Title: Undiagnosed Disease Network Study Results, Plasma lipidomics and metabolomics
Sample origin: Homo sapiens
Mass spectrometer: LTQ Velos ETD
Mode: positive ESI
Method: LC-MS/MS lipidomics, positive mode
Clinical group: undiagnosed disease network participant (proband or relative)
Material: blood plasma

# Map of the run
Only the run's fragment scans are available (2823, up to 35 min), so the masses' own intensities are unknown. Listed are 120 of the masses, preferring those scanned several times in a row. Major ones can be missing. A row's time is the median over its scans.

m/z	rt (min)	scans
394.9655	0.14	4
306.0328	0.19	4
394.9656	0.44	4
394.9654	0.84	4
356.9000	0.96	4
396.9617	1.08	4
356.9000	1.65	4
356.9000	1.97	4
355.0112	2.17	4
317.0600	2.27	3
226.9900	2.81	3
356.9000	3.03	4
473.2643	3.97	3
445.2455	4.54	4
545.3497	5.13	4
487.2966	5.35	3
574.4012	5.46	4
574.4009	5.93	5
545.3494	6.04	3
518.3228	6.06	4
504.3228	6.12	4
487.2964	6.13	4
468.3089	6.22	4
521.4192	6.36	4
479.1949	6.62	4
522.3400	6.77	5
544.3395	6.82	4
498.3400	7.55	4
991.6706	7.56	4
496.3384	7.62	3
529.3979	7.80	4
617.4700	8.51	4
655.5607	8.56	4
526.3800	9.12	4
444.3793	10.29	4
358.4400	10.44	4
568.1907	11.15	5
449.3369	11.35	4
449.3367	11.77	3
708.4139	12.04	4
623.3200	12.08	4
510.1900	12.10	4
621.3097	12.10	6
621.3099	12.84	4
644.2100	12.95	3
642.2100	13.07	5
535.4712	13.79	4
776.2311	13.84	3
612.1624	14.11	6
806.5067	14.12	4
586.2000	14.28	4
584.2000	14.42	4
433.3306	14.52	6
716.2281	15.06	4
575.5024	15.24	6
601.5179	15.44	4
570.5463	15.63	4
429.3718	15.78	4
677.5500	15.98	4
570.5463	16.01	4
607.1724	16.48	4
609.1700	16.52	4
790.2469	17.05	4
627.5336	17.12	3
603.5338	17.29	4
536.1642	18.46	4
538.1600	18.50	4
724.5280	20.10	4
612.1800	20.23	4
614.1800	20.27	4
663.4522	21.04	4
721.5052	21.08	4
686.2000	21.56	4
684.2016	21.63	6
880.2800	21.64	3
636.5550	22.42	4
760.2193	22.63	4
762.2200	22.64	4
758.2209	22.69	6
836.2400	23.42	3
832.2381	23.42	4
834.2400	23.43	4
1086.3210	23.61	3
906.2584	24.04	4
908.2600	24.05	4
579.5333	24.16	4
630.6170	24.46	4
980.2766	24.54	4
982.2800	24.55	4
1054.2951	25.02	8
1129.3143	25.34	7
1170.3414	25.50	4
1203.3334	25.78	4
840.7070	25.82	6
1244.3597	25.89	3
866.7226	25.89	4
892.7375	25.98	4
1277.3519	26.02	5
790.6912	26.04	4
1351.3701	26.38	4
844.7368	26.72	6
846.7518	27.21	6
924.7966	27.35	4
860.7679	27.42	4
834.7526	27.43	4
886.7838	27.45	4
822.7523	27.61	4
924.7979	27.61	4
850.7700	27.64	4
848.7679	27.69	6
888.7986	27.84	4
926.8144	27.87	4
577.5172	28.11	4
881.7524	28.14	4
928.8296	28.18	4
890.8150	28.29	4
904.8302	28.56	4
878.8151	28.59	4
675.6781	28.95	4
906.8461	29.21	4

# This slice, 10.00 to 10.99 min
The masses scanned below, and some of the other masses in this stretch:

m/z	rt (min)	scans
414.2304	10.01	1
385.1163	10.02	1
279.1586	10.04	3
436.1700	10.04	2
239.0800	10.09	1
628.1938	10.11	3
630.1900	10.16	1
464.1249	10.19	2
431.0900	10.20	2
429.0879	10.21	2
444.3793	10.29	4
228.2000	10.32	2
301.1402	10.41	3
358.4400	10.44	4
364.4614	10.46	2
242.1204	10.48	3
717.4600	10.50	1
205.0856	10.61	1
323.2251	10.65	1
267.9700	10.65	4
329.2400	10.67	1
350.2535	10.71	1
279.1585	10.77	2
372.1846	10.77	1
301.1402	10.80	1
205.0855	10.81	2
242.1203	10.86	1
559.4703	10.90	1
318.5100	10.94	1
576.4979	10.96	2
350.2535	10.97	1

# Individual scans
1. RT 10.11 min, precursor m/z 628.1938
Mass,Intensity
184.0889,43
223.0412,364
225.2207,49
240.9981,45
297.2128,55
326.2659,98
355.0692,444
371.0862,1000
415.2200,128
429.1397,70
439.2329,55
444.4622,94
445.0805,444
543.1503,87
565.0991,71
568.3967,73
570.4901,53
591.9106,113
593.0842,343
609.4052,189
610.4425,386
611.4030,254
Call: Reads as siloxane background ion. This scan alone may not settle the call.

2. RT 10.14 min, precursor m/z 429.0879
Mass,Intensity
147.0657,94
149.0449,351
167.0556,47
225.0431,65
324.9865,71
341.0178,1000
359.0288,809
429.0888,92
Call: Reads as siloxane background ion.

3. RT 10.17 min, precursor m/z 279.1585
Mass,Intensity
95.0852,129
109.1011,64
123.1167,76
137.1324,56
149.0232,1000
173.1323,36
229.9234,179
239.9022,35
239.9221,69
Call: Likely formula C16H22O4 ([M+H]+, ion C16H23O4+).
Fragment ions:
95.0852 = C7H11+
109.1011 = C8H13+
123.1167 = C9H15+
137.1324 = C10H17+
149.0232 = C8H5O3+

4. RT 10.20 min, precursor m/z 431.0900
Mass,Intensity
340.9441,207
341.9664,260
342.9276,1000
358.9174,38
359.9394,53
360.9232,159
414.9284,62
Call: Reads as inorganic or metal-containing ion. This scan alone may not settle the call.

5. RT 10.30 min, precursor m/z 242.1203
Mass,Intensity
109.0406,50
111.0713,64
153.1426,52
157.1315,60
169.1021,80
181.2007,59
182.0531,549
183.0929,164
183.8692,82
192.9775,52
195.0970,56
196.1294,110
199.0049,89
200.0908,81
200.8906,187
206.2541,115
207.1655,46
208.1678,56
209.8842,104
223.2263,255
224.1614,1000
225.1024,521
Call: Ion formula probably C12H20NO2S+. This scan alone may not settle the call. Much of the strong signal is not assigned to this ion.

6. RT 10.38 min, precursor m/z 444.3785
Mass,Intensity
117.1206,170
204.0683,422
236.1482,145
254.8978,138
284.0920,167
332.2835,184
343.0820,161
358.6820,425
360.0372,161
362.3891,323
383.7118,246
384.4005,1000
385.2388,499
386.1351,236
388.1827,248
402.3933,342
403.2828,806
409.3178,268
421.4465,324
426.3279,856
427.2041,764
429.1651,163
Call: Reads as siloxane background ion. This scan alone may not settle the call.

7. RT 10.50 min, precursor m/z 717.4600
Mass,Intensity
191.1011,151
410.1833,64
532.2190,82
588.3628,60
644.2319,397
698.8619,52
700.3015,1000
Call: Ion formula probably C42H61N4O6+. This scan alone may not settle the call. Much of the strong signal is not assigned to this ion.

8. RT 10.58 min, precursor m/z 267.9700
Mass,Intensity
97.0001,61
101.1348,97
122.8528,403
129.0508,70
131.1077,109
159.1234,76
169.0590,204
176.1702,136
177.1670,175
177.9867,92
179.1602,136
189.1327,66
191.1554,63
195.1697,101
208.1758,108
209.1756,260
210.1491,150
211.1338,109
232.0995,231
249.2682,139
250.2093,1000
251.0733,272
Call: Reads as inorganic or metal-containing ion. This scan alone may not settle the call.

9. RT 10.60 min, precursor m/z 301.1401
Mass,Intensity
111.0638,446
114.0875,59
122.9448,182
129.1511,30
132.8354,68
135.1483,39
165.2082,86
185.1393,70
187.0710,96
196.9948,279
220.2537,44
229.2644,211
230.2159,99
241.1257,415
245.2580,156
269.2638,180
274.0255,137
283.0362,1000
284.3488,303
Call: Ion formula C16H22NaO4+; adduct and structure open. Another ion of the same compound would help confirm this. Much of the strong signal is not assigned to this ion.

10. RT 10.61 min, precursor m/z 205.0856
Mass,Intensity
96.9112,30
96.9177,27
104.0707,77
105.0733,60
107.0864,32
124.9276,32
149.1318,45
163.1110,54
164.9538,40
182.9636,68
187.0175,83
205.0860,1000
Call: Ion formula probably C12H13O3+. This scan alone may not settle the call.

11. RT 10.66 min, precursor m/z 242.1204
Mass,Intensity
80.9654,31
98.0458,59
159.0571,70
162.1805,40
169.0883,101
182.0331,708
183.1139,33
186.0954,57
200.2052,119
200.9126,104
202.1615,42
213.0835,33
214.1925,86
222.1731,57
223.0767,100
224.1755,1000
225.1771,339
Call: Ion formula probably C12H20NO2S+. This scan alone may not settle the call. Much of the strong signal is not assigned to this ion.

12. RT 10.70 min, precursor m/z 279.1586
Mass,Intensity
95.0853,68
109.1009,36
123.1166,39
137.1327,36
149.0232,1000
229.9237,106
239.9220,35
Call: [M+H]+ of C16H22O4; a weak lead is Dibutyl phthalate, CCCCOC(=O)c1ccccc1C(=O)OCCCC or something close to it.
Fragment ions:
95.0853 = C7H11+
149.0232 = C8H5O3+

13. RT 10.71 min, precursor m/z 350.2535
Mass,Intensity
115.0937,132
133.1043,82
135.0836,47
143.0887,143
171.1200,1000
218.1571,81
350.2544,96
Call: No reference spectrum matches. Formula candidates: C18H40NOS2+, score 0.15.

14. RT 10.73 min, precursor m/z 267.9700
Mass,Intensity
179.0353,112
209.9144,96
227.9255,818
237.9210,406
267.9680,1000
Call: Reads as inorganic or metal-containing ion.

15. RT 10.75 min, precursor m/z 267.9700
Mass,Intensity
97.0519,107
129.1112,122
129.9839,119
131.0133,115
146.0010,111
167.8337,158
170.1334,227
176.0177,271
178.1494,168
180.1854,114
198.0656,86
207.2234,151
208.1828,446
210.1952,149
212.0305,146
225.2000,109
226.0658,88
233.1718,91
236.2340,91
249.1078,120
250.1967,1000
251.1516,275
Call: Reads as inorganic or metal-containing ion. This scan alone may not settle the call.

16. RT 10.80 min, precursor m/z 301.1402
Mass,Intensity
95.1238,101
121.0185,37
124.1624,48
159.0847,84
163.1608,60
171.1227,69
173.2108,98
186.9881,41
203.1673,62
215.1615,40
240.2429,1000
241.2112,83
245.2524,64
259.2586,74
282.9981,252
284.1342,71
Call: Ion formula probably C16H22NaO4+. This scan alone may not settle the call. Much of the strong signal is not assigned to this ion.

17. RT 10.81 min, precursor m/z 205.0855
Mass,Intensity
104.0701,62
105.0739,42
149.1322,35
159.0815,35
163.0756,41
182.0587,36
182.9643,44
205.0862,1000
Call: Ion formula probably C12H13O3+. This scan alone may not settle the call.

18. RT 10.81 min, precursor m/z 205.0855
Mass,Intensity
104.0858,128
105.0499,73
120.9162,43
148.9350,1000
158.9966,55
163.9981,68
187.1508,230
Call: Ion formula probably C12H13O3+. This scan alone may not settle the call. Much of the strong signal is not assigned to this ion.

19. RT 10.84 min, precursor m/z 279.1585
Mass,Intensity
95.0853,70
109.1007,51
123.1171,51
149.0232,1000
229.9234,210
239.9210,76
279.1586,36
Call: [M+H]+ of C16H22O4; a weak lead is Dibutyl phthalate, CCCCOC(=O)c1ccccc1C(=O)OCCCC or something close to it.
Fragment ions:
95.0853 = C7H11+
109.1007 = C8H13+
123.1171 = C9H15+
149.0232 = C8H5O3+
279.1586 = C16H23O4+ precursor

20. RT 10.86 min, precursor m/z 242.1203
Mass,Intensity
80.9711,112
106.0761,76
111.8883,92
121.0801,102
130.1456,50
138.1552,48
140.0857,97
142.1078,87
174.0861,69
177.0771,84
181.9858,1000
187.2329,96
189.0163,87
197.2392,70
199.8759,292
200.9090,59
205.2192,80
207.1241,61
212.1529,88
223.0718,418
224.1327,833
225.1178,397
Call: Ion formula probably C12H20NO2S+. This scan alone may not settle the call. Much of the strong signal is not assigned to this ion.

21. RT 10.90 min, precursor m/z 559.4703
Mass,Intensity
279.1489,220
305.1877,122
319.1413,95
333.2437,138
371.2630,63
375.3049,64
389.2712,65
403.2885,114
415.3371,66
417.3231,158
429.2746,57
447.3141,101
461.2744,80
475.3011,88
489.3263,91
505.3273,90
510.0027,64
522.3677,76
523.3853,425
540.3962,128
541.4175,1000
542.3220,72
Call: Ion formula C36H63O4+; adduct and structure open. This scan alone may not settle the call. Much of the strong signal is not assigned to this ion.

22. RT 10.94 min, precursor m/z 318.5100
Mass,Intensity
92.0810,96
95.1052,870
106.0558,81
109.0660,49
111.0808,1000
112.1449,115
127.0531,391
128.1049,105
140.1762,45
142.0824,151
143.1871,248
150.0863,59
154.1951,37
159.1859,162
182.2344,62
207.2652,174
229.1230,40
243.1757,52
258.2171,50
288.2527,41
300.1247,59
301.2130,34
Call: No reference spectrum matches. No formula scored well. Small ions: 111.0808 C7H11O+.

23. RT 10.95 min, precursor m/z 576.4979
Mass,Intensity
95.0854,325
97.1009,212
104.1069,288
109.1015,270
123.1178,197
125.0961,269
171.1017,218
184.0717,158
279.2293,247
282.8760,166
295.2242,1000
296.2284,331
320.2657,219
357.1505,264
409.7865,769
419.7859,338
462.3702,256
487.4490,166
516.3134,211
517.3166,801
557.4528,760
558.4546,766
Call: Ion formula probably C36H66NO4+. This spectrum alone may not be enough to confirm it.

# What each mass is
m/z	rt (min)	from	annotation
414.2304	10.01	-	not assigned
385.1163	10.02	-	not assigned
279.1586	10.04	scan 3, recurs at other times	probably C16H22O4 [M+H]+ (perhaps background, or a peak's tail)
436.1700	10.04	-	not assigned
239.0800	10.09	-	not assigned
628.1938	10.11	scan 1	probably a siloxane background ion
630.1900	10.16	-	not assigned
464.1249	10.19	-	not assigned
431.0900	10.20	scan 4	probably an inorganic or metal-containing ion
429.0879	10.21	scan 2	probably a siloxane background ion
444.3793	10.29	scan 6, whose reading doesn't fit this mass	not assigned
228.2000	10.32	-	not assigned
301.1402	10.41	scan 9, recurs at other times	probably C16H22NaO4+ (the spectrum may be mixed) (perhaps background, or a peak's tail)
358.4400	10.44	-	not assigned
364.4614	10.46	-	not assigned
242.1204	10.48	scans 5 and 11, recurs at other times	tentatively C12H20NO2S+ (the spectrum may be mixed) (perhaps background, or a peak's tail)
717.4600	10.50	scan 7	tentatively C42H61N4O6+ (the spectrum may be mixed)
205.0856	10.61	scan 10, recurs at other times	tentatively C12H13O3+ (perhaps background, or a peak's tail)
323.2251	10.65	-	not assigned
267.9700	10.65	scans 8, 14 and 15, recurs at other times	probably an inorganic or metal-containing ion (perhaps background, or a peak's tail)
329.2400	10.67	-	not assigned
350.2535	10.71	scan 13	not assigned
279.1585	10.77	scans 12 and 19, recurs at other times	tentatively Dibutyl phthalate or an isomer, C16H22O4 [M+H]+, usually a lab contaminant (perhaps background, or a peak's tail)
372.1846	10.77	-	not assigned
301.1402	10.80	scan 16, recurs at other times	tentatively C16H22NaO4+ (the spectrum may be mixed) (perhaps background, or a peak's tail)
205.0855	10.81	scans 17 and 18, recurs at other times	tentatively C12H13O3+ (perhaps background, or a peak's tail)
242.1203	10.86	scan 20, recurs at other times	tentatively C12H20NO2S+ (the spectrum may be mixed) (perhaps background, or a peak's tail)
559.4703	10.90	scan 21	probably C36H63O4+ (the spectrum may be mixed)
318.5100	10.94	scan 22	not assigned
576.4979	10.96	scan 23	tentatively C36H66NO4+
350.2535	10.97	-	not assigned